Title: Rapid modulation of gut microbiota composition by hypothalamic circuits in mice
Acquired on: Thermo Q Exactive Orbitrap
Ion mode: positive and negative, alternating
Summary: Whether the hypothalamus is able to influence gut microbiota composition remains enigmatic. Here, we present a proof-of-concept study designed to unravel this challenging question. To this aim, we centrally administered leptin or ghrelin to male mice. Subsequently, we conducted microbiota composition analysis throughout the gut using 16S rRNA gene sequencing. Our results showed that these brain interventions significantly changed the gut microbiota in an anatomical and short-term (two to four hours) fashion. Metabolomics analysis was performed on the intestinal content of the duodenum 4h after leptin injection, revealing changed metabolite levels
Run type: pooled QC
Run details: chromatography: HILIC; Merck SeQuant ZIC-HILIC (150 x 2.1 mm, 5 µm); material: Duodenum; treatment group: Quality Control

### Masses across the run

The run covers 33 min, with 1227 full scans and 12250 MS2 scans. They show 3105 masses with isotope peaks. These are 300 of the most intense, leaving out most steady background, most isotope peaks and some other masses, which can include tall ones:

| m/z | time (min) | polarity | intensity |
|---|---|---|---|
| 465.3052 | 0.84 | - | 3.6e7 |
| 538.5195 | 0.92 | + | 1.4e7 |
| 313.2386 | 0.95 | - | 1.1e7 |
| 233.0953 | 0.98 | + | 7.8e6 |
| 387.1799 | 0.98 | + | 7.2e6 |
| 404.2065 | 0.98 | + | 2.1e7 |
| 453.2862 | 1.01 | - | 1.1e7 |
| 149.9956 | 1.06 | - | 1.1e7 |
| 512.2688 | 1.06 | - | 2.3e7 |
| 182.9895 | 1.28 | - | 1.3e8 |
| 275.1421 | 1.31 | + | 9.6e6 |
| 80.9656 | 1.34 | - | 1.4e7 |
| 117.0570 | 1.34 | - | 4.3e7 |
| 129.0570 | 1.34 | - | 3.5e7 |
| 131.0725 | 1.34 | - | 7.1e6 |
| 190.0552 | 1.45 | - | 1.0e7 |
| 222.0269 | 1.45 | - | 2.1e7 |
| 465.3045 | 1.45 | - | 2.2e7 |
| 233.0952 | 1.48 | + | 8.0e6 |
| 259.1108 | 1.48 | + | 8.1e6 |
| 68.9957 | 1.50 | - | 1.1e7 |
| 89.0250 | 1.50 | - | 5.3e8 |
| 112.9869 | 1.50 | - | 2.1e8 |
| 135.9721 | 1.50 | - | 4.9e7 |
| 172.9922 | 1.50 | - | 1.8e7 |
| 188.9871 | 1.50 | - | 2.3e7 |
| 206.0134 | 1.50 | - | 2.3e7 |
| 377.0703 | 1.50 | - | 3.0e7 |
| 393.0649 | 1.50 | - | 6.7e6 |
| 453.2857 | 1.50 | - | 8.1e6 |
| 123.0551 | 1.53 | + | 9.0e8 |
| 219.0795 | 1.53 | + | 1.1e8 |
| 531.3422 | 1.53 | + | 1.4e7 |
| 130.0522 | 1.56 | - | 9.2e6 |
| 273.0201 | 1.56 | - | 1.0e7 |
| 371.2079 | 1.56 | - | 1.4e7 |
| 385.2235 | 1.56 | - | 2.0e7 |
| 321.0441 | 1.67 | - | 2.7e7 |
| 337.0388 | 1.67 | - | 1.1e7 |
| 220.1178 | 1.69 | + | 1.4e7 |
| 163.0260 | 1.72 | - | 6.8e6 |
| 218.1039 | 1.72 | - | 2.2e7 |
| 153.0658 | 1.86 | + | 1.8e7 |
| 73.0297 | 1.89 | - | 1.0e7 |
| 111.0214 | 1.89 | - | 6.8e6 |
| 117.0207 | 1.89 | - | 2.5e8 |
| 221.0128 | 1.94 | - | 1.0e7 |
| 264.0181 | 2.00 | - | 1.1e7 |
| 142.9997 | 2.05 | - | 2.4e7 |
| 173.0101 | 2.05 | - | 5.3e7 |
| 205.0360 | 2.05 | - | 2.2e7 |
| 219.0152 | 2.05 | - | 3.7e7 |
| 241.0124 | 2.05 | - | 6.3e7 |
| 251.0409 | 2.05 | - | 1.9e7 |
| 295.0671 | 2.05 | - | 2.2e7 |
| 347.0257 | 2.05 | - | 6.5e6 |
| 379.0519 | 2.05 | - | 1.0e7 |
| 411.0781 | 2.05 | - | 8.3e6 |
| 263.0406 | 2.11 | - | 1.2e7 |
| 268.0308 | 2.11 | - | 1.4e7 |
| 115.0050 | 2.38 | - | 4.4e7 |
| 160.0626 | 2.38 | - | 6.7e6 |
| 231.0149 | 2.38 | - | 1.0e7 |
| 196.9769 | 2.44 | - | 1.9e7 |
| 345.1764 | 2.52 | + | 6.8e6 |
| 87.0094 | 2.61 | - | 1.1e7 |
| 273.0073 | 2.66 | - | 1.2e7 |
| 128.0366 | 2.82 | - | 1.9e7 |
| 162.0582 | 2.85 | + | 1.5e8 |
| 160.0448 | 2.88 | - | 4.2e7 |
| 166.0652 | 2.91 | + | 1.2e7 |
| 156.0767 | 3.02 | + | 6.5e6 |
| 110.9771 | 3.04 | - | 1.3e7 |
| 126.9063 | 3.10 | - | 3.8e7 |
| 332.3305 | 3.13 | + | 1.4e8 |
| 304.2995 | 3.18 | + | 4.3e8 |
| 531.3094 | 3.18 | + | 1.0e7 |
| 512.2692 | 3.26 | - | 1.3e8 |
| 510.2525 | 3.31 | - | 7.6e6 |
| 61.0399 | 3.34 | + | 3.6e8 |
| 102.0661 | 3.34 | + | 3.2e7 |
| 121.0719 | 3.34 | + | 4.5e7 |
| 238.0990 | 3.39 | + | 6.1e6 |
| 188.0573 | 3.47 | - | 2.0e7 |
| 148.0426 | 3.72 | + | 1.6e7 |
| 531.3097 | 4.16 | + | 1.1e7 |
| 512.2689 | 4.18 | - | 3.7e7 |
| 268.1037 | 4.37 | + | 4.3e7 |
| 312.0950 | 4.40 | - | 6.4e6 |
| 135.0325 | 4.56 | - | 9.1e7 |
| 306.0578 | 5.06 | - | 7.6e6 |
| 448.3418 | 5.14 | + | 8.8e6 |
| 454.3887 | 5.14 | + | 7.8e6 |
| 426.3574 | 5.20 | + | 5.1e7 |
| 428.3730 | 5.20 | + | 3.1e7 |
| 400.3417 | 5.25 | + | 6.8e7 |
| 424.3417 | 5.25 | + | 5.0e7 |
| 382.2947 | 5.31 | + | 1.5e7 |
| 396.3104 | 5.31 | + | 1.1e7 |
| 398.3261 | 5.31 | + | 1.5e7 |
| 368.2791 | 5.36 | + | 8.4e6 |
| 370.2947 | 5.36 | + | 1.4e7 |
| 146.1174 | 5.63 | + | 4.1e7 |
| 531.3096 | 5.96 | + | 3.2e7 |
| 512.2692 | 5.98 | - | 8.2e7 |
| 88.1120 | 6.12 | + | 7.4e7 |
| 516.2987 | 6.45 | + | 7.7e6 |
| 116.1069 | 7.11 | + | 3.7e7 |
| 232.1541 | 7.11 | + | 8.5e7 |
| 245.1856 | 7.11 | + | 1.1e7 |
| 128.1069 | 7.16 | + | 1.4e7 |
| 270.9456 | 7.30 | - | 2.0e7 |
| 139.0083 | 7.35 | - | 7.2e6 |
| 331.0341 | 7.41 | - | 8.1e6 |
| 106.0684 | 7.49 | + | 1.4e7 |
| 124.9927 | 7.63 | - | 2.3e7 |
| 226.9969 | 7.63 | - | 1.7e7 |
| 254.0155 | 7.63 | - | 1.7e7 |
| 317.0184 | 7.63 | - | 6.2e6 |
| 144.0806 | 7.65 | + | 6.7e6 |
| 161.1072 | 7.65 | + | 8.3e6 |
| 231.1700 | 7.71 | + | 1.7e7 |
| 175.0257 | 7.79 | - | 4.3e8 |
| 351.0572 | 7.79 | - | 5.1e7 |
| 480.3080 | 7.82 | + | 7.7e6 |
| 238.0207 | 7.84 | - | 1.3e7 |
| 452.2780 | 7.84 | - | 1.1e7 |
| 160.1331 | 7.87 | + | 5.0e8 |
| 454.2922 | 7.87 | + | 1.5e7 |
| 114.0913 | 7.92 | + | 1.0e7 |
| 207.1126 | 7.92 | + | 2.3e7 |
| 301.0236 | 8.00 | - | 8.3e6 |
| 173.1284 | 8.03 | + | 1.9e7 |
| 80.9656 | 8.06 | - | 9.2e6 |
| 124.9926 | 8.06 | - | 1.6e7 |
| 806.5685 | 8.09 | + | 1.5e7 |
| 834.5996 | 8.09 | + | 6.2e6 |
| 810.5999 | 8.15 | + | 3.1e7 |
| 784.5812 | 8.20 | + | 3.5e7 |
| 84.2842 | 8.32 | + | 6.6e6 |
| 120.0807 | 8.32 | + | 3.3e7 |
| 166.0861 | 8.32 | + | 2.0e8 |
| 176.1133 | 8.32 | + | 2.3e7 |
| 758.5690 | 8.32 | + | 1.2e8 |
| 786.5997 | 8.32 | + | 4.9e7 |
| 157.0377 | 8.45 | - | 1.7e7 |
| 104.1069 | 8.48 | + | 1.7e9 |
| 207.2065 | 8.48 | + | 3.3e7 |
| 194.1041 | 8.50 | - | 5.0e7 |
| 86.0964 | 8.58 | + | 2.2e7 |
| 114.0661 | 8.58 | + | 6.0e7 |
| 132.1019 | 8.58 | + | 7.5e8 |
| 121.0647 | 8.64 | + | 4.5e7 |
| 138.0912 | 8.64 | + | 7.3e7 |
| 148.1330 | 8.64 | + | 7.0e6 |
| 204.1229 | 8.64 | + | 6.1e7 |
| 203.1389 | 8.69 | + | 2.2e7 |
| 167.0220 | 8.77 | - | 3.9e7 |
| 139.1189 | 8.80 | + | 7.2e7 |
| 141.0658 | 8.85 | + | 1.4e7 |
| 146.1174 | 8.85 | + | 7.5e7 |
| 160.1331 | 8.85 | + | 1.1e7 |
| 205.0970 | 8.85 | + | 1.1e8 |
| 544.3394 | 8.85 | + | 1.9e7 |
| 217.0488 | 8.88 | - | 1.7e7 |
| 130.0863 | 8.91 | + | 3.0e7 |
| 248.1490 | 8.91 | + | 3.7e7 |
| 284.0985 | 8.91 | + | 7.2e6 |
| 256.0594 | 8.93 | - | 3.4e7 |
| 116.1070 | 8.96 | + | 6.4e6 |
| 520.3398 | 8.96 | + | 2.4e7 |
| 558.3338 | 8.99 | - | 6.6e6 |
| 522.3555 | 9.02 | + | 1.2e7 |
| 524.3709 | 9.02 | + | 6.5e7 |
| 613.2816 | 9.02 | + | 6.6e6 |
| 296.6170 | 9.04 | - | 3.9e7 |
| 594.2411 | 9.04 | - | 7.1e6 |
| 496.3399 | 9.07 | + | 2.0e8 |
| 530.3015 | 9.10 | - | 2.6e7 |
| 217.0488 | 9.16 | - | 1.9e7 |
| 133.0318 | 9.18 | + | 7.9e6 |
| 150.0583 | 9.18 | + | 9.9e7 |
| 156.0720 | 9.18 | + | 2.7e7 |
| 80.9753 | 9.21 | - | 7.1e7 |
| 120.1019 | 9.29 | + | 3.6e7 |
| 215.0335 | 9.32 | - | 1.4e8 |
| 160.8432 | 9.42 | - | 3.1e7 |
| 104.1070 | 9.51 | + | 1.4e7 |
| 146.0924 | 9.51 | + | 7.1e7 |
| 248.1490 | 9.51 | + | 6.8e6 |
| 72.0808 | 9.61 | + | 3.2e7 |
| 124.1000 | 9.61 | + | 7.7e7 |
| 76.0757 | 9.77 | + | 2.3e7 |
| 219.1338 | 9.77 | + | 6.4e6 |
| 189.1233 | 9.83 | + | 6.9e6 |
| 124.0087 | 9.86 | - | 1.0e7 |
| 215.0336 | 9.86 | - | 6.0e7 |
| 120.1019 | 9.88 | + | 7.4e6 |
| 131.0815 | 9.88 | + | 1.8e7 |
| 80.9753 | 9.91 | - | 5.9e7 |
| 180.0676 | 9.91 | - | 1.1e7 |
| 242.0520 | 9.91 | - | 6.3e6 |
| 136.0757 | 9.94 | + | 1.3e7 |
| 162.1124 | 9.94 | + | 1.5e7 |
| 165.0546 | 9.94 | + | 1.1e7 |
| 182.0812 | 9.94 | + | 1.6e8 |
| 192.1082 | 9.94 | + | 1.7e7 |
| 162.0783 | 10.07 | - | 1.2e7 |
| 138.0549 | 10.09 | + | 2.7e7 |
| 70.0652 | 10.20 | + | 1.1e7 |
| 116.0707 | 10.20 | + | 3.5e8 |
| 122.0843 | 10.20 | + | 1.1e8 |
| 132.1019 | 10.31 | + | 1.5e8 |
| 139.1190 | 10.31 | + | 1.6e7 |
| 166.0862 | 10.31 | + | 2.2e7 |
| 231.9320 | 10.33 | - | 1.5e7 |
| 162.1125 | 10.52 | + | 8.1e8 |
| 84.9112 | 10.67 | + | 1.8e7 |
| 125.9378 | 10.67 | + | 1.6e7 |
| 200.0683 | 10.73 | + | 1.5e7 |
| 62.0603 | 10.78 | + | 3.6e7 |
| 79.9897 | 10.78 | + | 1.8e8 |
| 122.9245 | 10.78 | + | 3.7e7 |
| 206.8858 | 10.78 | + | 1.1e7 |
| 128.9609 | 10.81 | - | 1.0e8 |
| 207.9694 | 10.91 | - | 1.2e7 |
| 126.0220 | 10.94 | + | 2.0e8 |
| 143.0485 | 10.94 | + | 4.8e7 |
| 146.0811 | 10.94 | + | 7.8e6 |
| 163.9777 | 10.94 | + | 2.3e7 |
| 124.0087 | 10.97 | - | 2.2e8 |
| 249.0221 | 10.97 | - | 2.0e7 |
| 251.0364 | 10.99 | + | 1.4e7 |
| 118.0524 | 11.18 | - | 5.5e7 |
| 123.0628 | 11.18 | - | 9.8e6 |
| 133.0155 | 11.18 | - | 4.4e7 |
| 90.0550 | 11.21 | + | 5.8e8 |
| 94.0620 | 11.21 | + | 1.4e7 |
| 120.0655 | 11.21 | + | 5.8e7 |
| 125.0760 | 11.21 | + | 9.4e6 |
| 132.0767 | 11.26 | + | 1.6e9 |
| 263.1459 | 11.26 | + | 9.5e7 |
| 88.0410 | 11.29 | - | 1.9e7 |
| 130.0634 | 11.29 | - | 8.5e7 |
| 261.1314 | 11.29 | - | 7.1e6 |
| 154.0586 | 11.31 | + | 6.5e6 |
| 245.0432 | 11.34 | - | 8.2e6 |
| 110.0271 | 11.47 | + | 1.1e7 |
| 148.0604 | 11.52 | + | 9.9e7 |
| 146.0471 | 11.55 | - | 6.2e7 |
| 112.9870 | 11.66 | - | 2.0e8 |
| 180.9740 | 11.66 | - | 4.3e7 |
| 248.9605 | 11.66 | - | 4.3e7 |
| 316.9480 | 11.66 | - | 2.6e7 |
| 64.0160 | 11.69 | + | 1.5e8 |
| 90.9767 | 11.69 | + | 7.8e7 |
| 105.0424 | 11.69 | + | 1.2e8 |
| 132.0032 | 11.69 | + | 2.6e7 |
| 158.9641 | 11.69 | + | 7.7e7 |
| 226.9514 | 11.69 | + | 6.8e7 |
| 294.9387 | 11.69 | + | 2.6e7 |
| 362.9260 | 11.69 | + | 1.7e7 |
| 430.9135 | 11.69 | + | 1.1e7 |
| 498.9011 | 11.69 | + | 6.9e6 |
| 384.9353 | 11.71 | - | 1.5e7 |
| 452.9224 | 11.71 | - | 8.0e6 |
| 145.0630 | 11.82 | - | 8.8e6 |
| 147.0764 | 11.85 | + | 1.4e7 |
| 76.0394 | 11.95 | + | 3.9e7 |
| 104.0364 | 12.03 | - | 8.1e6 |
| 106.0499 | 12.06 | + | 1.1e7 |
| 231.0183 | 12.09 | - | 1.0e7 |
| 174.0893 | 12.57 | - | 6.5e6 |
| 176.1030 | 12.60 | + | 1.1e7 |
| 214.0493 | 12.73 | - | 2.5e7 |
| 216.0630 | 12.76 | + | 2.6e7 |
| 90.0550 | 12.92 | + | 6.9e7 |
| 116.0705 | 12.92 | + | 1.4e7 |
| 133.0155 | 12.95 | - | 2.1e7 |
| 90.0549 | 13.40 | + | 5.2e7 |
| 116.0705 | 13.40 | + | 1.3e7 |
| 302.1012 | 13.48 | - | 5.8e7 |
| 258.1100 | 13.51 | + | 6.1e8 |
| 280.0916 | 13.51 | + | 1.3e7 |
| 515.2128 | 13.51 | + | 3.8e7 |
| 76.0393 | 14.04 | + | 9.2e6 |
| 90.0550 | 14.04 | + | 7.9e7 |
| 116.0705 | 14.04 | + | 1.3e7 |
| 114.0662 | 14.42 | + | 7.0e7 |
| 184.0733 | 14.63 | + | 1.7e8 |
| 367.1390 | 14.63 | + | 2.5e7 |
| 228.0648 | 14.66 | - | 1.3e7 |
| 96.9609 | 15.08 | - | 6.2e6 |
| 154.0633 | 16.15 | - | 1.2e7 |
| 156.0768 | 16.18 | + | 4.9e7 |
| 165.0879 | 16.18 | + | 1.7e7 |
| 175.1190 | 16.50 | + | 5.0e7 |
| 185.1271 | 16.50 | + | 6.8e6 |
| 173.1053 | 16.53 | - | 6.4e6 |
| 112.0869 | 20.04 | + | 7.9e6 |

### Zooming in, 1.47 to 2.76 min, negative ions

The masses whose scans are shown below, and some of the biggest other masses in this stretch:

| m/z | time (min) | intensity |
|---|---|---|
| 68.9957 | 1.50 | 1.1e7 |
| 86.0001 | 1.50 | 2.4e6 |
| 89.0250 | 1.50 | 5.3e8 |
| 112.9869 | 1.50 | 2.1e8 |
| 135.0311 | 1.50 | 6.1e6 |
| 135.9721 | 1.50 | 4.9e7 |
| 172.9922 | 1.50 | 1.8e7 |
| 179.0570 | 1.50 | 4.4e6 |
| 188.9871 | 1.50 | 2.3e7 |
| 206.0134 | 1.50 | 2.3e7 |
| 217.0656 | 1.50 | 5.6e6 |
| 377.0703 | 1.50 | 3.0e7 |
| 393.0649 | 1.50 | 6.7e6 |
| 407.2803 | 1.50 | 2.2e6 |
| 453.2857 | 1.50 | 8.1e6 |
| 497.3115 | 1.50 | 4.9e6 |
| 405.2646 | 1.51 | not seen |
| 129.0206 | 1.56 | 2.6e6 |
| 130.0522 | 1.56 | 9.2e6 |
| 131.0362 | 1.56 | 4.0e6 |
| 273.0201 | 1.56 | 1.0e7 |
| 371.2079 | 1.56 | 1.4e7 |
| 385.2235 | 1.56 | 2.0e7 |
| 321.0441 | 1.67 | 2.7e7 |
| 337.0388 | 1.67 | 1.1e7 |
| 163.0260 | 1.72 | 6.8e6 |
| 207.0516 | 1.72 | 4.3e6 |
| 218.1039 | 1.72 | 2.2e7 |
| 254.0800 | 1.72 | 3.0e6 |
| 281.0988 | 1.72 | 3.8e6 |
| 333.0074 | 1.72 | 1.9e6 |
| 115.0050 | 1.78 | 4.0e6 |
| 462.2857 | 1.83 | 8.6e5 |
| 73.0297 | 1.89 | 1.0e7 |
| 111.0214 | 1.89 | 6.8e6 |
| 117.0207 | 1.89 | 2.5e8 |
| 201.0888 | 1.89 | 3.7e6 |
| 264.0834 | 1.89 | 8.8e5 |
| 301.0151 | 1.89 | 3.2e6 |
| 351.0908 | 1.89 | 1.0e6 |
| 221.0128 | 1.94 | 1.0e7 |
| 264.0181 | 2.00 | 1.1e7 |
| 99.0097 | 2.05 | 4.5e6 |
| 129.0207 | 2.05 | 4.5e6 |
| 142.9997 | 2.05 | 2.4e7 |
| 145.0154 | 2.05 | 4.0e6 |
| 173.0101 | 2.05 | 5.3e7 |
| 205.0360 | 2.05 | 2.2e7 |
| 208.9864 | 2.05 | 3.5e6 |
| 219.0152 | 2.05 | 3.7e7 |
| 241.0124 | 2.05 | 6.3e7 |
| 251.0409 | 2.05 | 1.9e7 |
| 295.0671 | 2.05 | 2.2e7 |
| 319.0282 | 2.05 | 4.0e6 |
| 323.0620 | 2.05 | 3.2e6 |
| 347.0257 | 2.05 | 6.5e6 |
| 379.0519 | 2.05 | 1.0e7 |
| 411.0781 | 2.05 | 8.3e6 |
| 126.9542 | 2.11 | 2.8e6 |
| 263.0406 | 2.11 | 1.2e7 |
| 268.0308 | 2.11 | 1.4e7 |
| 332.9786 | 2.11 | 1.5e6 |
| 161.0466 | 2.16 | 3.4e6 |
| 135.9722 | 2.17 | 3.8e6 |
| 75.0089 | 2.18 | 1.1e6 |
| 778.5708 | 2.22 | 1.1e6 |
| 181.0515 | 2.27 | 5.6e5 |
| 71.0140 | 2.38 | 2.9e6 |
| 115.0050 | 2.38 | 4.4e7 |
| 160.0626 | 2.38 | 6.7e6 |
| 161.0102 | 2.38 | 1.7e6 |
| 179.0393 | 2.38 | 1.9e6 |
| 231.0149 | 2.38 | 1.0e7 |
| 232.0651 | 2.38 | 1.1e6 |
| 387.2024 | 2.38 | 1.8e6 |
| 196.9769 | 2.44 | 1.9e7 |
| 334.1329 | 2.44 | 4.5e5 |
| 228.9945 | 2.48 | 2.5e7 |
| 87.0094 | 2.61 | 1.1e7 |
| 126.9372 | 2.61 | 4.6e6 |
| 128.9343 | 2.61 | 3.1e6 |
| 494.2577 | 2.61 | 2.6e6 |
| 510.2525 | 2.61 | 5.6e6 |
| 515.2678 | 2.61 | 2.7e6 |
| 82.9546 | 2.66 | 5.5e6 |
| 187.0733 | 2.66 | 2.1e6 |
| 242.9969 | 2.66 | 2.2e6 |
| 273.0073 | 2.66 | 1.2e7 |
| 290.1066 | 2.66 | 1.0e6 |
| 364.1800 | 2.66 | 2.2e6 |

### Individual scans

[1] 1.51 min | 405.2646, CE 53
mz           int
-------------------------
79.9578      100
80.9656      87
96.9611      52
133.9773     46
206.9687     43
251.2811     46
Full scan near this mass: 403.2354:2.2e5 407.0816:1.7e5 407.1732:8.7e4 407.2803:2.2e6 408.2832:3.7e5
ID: Tentative composition C24H37O5-. Some main peaks are unassigned, so the spectrum may be mixed.

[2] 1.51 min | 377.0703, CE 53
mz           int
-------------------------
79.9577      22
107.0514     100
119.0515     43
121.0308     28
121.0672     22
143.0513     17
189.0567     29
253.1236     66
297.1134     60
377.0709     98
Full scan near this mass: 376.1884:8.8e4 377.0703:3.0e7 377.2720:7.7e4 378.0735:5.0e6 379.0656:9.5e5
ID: Likely formula C18H18O7S ([M-H]-, ion C18H17O7S-).

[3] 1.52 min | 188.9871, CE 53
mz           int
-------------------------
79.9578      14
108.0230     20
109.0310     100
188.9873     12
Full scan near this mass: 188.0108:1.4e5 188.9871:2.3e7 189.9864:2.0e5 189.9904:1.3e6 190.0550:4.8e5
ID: Likely formula C6H6O5S ([M-H]-, ion C6H5O5S-).

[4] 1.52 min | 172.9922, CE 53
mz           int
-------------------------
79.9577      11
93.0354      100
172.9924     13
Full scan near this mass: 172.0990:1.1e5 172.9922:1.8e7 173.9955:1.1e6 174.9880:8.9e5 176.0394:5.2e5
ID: Likely formula C6H6O4S ([M-H]-, ion C6H5O4S-). (p = 0.87).
Fragment ions:
- 93.0354: C6H5O- (SO3 lost)
- 172.9924: C6H5O4S- precursor
Chance of each structure for C6H6O4S [M-H]-:
- 20% O-phenolsulfonic acid, O=S(=O)(O)c1ccccc1O
- 18% Phenylsulfate, O=S(=O)(O)Oc1ccccc1
- 9% Phenolsulfonic acid, O=S(=O)(O)c1ccc(O)cc1
- 9% m-Phenolsulfonic acid, O=S(=O)(O)c1cccc(O)c1
- 8% 4-oxocyclohexa-1,5-diene-1-sulfonic acid, O=C1C=CC(S(=O)(=O)O)=CC1
- 36% not listed

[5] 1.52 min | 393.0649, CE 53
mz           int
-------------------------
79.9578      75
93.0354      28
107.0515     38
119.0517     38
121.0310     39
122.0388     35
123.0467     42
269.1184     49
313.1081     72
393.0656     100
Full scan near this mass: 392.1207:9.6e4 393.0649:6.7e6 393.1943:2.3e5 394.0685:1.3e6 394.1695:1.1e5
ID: Likely formula C18H18O8S ([M-H]-, ion C18H17O8S-). (p = 0.99). Class: Furanoid lignans.
Fragment ions:
- 93.0354: C6H5O-
- 269.1184: C17H17O3- (CO5S lost)
- 313.1081: C18H17O5- (SO3 lost)
- 393.0656: C18H17O8S- precursor

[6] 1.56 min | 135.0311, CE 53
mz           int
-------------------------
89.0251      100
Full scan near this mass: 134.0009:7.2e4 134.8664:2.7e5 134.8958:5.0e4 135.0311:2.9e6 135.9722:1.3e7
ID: Tentative composition C5H3N4O-. This spectrum alone may not be enough to confirm it.

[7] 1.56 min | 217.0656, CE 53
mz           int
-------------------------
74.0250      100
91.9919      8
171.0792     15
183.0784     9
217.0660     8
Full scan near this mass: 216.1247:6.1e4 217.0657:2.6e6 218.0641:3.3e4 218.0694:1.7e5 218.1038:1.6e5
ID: Likely formula C8H14N2O3S ([M-H]-, ion C8H13N2O3S-). (p = 0.98). Class: Carboxylic acids and derivatives.
Fragment ions:
- 74.0250: C2H4NO2- (C6H9NOS lost)
- 183.0784: C8H11N2O3- (H2S lost)
- 217.0660: C8H13N2O3S- precursor
Chance of each structure for C8H14N2O3S [M-H]-:
- 15% CC1(C)SCNC1C(=O)NCC(=O)O (in silico)
- 85% not listed

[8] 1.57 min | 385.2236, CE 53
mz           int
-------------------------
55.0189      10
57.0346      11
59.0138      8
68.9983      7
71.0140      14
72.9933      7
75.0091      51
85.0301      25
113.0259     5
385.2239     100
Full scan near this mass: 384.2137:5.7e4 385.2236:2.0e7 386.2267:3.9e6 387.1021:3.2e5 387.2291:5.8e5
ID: Tentative composition C20H33O7-. (p = 0.67).
Fragment ions:
- 55.0189: C3H3O-
- 57.0346: C3H5O-
- 59.0138: C2H3O2-
- 68.9983: C3HO2-
- 71.0140: C3H3O2-
- 72.9933: C2HO3-
- 75.0091: C2H3O3-
- 85.0301: C4H5O2-
- 385.2239: C20H33O7- precursor

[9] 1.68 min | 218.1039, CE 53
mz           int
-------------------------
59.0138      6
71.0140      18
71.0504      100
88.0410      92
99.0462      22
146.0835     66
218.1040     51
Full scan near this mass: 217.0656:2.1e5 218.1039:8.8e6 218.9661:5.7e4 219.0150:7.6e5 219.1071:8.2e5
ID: [M-H]- of pantothenic acid (C9H17NO5); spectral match. CC(C)(CO)C(O)C(=O)NCCC(=O)O. (Organic oxygen compounds > Organooxygen compounds).
Fragment ions:
- 59.0138: C2H3O2- acetate or sugar cross-ring ion
- 71.0140: C3H3O2- (C6H13NO3 lost)
- 71.0504: C4H7O- (piece *C(C)(C)CO)
- 88.0410: C3H6NO2- (C6H10O3 lost)
- 99.0462: C5H7O2- (C4H9NO3 lost)
- 218.1040: C9H16NO5- precursor

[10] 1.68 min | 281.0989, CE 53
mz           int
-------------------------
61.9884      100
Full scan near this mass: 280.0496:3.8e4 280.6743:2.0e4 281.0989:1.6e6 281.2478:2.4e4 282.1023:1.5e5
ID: Appears at about the same time as scan 9, and together they fit one molecule, C9H17NO5, as [M-H]- there and [M+NO3]- here. The ion is then C9H17N2O8-.

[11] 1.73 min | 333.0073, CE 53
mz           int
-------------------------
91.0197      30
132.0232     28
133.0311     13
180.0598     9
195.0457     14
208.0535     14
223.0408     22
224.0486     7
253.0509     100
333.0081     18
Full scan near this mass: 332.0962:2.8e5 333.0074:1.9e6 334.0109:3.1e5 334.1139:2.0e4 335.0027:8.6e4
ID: Likely formula C15H10O7S ([M-H]-, ion C15H9O7S-). (p = 0.98). Class: Isoflavonoids.
Fragment ions:
- 195.0457: C13H7O2- (C2H2O5S lost)
- 208.0535: C14H8O2-•
- 253.0509: C15H9O4- (SO3 lost)
- 333.0081: C15H9O7S- precursor
Chance of each structure for C15H10O7S [M-H]-:
- 6% [3-(4-hydroxyphenyl)-4-oxochromen-7-yl] hydrogen sulfate, O=c1c(-c2ccc(O)cc2)coc2cc(OS(=O)(=O)O)ccc12
- 6% Daidzein 4'-sulfate, O=c1c(-c2ccc(OS(=O)(=O)O)cc2)coc2cc(O)ccc12
- 88% not listed

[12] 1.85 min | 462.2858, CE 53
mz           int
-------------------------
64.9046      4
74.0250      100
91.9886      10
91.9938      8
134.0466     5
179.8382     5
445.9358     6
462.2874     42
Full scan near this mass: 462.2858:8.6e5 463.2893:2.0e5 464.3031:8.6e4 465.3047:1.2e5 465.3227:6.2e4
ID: Tentative composition C26H40NO6-. A better scan would help confirm this. (p = 0.84).
Fragment ions:
- 74.0250: C2H4NO2-
- 134.0466: C4H8NO4-
- 462.2874: C26H40NO6- precursor
Chance of each structure for C26H41NO6 [M-H]-:
- 26% 7-oxo-glycodeoxycholate, CC(CCC(=O)NCC(=O)O)C1CCC2C3C(=O)CC4CC(O)CCC4(C)C3CC(O)C12C
- 74% not listed

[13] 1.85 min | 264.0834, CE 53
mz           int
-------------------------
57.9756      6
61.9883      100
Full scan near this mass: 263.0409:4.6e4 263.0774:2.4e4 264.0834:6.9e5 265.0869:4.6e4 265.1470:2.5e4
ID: The ion is C8H14N3O7-. (p = 0.92)

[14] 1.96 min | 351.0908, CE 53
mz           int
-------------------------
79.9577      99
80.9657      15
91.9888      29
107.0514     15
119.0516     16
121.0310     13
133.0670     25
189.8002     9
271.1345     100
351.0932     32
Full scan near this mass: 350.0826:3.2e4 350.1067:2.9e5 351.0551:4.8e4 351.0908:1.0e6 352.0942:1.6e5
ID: Likely formula C17H20O6S ([M-H]-, ion C17H19O6S-). (p = 0.97).
Fragment ions:
- 80.9657: HO3S-
- 271.1345: C17H19O3- (SO3 lost)
- 351.0932: C17H19O6S- precursor

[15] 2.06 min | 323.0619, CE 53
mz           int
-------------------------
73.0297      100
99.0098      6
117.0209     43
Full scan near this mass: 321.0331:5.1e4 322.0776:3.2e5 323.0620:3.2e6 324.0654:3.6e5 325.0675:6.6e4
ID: The ion is C11H15O11-. Another ion of the same compound would help confirm this. (p = 0.92).
Fragment ions:
- 73.0297: C3H5O2-
- 99.0098: C4H3O3-

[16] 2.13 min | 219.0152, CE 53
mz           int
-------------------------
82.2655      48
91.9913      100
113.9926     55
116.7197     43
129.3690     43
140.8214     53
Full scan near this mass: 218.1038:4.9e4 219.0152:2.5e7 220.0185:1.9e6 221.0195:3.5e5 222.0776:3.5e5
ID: Tentative composition C7H7O8-. Another ion of the same compound would help confirm this. Some main peaks are unassigned, so the spectrum may be mixed.

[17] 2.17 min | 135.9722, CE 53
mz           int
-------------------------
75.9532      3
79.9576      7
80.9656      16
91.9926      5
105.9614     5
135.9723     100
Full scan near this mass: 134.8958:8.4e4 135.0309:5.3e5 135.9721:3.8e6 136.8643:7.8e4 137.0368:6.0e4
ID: Reads as inorganic or metal-containing ion. A better scan would help confirm this. (p = 0.78)

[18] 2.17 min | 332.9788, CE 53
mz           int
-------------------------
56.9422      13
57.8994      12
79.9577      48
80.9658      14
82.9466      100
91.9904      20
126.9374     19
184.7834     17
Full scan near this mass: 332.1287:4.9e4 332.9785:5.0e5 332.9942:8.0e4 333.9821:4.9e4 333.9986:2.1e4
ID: Reads as inorganic or metal-containing ion. (p = 0.80)

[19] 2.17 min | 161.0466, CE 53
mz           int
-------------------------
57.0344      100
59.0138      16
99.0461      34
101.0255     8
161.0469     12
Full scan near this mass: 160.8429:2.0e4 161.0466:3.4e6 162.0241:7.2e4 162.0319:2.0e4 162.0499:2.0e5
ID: Likely formula C6H10O5 ([M-H]-, ion C6H9O5-). (p = 0.90).
Fragment ions:
- 57.0344: C3H5O- (C3H4O4 lost)
- 59.0138: C2H3O2- (C4H6O3 lost)
- 99.0461: C5H7O2- (CH2O3 lost)
- 161.0469: C6H9O5- precursor
Chance of each structure for C6H10O5 [M-H]-:
- 31% Meglutol, CC(O)(CC(=O)O)CC(=O)O
- 4% 3-Hydroxyadipic acid, O=C(O)CCC(O)CC(=O)O
- 65% not listed

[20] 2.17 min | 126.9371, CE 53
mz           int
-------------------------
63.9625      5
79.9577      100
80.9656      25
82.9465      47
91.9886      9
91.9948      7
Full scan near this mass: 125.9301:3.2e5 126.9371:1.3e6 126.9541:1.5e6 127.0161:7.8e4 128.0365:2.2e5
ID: Reads as inorganic or metal-containing ion. (p = 0.80) The spectrum may be mixed.

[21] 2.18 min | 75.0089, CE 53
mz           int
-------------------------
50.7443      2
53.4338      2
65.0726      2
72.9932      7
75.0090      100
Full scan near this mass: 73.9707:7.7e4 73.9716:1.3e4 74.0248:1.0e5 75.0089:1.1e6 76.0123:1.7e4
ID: The ion is C2H3O3-. A better scan would help confirm this.

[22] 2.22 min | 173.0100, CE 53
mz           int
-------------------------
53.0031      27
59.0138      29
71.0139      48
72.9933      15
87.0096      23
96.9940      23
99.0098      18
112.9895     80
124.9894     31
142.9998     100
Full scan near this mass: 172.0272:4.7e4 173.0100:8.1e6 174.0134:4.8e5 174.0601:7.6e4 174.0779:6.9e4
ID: Elutes with scan 16, and the two masses fit one molecule, C6H6O6, as [M+HCOO]- there and [M-H]- here. Without that clue: Mass differences fit CH2O to 142.9998, C2H4O2 to 112.9895, C2H2O3 to 99.0098, C3H2O3 to 87.0096. Fragments with one fitting formula: 72.9933 C2HO3-, 71.0139 C3H3O2-, 59.0138 C2H3O2-. Formula: undetermined. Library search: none.

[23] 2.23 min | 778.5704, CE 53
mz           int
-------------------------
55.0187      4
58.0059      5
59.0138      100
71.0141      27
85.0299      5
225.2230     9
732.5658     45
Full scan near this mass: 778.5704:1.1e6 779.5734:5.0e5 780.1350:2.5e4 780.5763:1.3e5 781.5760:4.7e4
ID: Tentative composition C41H80NO12-. (p = 0.81).
Fragment ions:
- 55.0187: C3H3O-
- 59.0138: C2H3O2-
- 71.0141: C3H3O2-
- 85.0299: C4H5O2-
- 225.2230: C15H29O-
- 732.5658: C40H78NO10- (CH2O2 lost)

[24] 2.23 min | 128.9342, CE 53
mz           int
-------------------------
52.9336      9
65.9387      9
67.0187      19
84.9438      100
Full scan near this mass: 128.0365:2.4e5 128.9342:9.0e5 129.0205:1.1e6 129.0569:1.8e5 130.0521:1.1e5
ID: Reads as inorganic or metal-containing ion. (p = 0.65) The spectrum may be mixed.

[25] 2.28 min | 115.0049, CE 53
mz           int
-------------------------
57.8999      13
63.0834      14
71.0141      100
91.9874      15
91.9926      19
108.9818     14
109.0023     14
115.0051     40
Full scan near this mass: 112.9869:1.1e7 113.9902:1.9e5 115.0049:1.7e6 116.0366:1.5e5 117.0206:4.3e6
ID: Mass differences fit CO2 to 71.0141. Fragments with one fitting formula: 71.0141 C3H3O2-. Formula: undetermined. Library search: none.

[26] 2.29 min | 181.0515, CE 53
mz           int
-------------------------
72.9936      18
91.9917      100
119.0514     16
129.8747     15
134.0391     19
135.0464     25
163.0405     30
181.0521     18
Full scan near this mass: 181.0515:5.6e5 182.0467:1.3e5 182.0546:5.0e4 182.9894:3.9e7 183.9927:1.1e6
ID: Mass differences fit H2O to 163.0405, CH2O2 to 135.0464. Fragments with one fitting formula: 72.9936 C2HO3-. Formula: undetermined. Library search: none.

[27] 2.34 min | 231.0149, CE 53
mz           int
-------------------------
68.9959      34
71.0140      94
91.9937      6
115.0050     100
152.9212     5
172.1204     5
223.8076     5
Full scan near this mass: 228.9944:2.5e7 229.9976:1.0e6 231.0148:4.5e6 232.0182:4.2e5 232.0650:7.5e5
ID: Tentative composition C8H7O8-.

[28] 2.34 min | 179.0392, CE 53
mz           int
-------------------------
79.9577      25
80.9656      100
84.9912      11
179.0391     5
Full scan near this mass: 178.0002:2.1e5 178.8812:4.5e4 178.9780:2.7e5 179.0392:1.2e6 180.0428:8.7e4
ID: Reads as inorganic or metal-containing ion. (p = 0.80)

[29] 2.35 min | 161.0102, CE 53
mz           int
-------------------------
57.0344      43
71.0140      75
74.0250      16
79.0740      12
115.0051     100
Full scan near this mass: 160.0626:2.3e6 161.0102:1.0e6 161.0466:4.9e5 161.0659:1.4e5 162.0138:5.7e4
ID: Mass differences fit CH2O2 to 115.0051. Fragments with one fitting formula: 71.0140 C3H3O2-, 57.0344 C3H5O-. Formula: undetermined. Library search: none.

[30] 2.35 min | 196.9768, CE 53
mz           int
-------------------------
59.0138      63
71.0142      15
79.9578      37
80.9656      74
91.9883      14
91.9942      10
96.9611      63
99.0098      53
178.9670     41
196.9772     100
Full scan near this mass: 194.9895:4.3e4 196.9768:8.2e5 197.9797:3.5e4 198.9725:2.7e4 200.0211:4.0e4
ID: Mass differences fit H2O to 178.9670. Fragments with one fitting formula: 71.0142 C3H3O2-, 59.0138 C2H3O2-. Formula: undetermined. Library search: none.

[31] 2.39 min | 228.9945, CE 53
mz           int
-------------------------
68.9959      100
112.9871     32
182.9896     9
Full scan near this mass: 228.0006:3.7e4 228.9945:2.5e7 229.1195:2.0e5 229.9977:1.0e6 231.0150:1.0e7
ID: Tentative composition C4H3F6O4-. (p = 0.84).
Fragment ions:
- 68.9959: CF3- (C3H3F3O4 lost)
- 182.9896: C3HF6O2- (CH2O2 lost)

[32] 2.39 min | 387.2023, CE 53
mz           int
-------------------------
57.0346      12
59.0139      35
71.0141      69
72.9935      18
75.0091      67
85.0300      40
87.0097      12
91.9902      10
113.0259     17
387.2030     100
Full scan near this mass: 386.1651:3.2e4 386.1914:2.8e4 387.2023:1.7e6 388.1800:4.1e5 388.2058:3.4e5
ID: Likely formula C19H32O8 ([M-H]-, ion C19H31O8-). (p = 0.89).
Fragment ions:
- 57.0346: C3H5O-
- 59.0139: C2H3O2-
- 71.0141: C3H3O2-
- 72.9935: C2HO3-
- 75.0091: C2H3O3-
- 85.0300: C4H5O2-
- 87.0097: C3H3O3-
- 387.2030: C19H31O8- precursor

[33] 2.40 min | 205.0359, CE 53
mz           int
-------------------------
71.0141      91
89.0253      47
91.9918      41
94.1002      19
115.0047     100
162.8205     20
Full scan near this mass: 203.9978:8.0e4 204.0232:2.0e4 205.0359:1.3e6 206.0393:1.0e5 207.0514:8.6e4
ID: Tentative composition C7H9O7-. A better scan would help confirm this. (p = 0.69).
Fragment ions:
- 71.0141: C3H3O2- (C4H6O5 lost)
- 89.0253: C3H5O3- (C4H4O4 lost)
- 115.0047: C4H3O4- (C3H6O3 lost)

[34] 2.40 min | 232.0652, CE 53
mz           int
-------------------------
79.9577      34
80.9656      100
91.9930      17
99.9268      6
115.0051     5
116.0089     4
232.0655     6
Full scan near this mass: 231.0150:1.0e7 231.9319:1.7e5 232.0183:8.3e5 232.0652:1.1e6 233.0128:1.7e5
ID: Tentative formulas, best first: C9H14NO4S- 0.68. The first would be C9H15NO4S as [M-H]-. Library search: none.

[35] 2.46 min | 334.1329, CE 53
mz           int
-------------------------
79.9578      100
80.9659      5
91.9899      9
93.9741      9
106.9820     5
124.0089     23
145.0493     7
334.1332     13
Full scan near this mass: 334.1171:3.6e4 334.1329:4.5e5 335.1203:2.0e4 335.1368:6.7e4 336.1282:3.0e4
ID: Likely formula C14H25NO6S ([M-H]-, ion C14H24NO6S-). (p = 0.72).
Fragment ions:
- 80.9659: HO3S-
- 334.1332: C14H24NO6S- precursor

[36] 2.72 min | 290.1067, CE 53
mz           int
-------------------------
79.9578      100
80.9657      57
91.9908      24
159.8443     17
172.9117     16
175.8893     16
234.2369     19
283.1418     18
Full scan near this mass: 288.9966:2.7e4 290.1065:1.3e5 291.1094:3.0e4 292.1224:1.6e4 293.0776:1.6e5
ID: The ion is C12H20NO5S-. (p = 0.91).
Fragment ions:
- 80.9657: HO3S-

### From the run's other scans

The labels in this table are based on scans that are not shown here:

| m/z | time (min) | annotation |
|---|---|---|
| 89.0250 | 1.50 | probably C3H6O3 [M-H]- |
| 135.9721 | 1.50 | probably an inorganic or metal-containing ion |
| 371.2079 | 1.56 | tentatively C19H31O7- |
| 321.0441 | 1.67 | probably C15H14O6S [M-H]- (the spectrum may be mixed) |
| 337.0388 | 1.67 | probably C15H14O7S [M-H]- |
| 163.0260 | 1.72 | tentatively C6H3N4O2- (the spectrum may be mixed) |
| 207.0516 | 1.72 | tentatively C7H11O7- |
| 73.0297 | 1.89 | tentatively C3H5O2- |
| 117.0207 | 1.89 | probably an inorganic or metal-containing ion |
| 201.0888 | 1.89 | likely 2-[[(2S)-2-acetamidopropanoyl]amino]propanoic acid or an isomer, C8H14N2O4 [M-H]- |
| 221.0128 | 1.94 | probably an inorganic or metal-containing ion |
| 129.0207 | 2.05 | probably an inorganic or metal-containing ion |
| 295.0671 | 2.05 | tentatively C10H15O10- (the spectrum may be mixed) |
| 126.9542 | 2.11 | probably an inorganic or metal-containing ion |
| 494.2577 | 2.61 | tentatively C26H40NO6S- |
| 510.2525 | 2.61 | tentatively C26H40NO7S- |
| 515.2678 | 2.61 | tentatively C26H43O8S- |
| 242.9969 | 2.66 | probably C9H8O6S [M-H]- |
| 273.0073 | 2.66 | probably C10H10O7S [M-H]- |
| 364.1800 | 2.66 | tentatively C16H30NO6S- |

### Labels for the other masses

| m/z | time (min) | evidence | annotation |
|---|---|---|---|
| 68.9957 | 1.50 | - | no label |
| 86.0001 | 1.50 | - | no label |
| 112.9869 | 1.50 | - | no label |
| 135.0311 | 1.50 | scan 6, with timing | tentatively C5H3N4O-, though it may just be [M+HCOO]- of the molecule that gives 89.0250 (C3H6O3) |
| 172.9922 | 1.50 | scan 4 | probably C6H6O4S [M-H]- |
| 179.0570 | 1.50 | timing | probably [2M-H]- of the molecule that gives 89.0250 (C3H6O3) |
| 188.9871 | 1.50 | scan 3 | probably C6H6O5S [M-H]- |
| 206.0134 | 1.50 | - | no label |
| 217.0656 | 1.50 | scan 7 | probably C8H14N2O3S [M-H]- |
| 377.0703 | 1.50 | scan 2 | probably C18H18O7S [M-H]- |
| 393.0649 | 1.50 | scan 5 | probably C18H18O8S [M-H]- |
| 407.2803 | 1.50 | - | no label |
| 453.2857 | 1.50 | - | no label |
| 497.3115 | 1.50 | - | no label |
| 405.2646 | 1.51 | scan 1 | tentatively C24H37O5- (the spectrum may be mixed) (not in the survey scan, so doubtful) |
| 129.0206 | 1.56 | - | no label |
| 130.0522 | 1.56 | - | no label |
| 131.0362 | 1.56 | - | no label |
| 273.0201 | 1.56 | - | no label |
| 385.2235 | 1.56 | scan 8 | tentatively C20H33O7- |
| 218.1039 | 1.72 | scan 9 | putatively pantothenic acid, C9H17NO5 [M-H]- |
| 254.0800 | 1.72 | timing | probably [M+Cl]- of the molecule that gives 218.1039 (putatively pantothenic acid) |
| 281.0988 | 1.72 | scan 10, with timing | probably [M+NO3]- of the molecule that gives 218.1039 (putatively pantothenic acid) |
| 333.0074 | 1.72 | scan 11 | probably C15H10O7S [M-H]- |
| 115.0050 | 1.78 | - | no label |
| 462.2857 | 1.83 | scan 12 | tentatively C26H40NO6- |
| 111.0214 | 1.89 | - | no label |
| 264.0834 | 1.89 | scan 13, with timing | probably [M+NO3]- of the molecule that gives 201.0888 (C8H14N2O4) |
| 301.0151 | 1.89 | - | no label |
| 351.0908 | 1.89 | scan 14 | probably C17H20O6S [M-H]- |
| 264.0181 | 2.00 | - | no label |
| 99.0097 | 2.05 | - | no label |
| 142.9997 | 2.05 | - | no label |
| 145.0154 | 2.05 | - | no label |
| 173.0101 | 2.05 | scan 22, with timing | probably [M-H]- of the molecule that gives 219.0152 (tentatively C6H6O6) |
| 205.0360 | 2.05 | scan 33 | tentatively C7H9O7-, which with 251.0409, 241.0124, 319.0282 and 411.0781 fits [M-H]- of C7H10O7 |
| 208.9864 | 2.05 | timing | probably [M+Cl]- of the molecule that gives 219.0152 (tentatively C6H6O6) |
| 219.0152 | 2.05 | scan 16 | tentatively C7H7O8- (the spectrum may be mixed), which with 173.0101, 208.9864 and 347.0257 fits [M+HCOO]- of C6H6O6 |
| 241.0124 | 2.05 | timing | probably [M+Cl]- of the molecule that gives 205.0360 (tentatively C7H10O7) |
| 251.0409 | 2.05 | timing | probably [M+HCOO]- of the molecule that gives 205.0360 (tentatively C7H10O7) |
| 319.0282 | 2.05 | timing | probably [M+CF3COO]- of the molecule that gives 205.0360 (tentatively C7H10O7) |
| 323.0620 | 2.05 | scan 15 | probably C11H15O11- |
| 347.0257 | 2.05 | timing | probably [2M-H]- of the molecule that gives 219.0152 (tentatively C6H6O6) |
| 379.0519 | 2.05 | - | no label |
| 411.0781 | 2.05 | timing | probably [2M-H]- of the molecule that gives 205.0360 (tentatively C7H10O7) |
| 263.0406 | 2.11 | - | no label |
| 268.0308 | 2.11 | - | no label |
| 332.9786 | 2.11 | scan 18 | probably an inorganic or metal-containing ion |
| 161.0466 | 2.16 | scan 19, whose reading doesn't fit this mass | no label |
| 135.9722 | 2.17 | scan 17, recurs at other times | probably an inorganic or metal-containing ion (perhaps background, or a peak's tail) |
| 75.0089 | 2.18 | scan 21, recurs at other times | probably C2H3O3- (perhaps background, or a peak's tail) |
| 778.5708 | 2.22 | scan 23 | tentatively C41H80NO12- |
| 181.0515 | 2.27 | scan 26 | no label |
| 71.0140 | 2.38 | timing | probably an in-source fragment of the molecule that gives 387.2024 (C19H32O8) |
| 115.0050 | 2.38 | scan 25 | no label |
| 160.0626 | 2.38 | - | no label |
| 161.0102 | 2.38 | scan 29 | no label |
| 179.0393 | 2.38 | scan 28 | probably an inorganic or metal-containing ion |
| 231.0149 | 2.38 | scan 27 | tentatively C8H7O8- |
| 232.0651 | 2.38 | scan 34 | no label |
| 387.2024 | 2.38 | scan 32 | probably C19H32O8 [M-H]- |
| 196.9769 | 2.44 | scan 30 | no label |
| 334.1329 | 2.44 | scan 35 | probably C14H25NO6S [M-H]- |
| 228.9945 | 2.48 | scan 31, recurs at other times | tentatively C4H3F6O4- (perhaps background, or a peak's tail) |
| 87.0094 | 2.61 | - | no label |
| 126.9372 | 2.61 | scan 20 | probably an inorganic or metal-containing ion |
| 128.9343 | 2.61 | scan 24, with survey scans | probably an isotope peak of 126.9372 |
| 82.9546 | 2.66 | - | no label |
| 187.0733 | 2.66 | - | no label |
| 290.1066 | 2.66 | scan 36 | C12H20NO5S- |

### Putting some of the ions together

- At 1.50 min, 2 masses probably come from one molecule, C3H6O3: 89.0250 [M-H]- and 179.0570 [2M-H]-.
- At 1.72 min, 3 masses probably come from one molecule, putatively pantothenic acid (C9H17NO5): 218.1039 [M-H]-, 254.0800 [M+Cl]- and 281.0988 [M+NO3]-.
- At 1.89 min, 2 masses probably come from one molecule, likely 2-[[(2S)-2-acetamidopropanoyl]amino]propanoic acid or an isomer (C8H14N2O4): 201.0888 [M-H]- and 264.0834 [M+NO3]-.
- At 2.05 min, 4 masses probably come from one molecule, C6H6O6: 219.0152 [M+HCOO]-, 173.0101 [M-H]-, 208.9864 [M+Cl]- and 347.0257 [2M-H]-.
- At 2.05 min, 5 masses probably come from one molecule, C7H10O7: 205.0360 [M-H]-, 251.0409 [M+HCOO]-, 241.0124 [M+Cl]-, 319.0282 [M+CF3COO]- and 411.0781 [2M-H]-.
- At 2.38 min, 2 masses probably come from one molecule, C19H32O8: 387.2024 [M-H]- and 71.0140 fragment.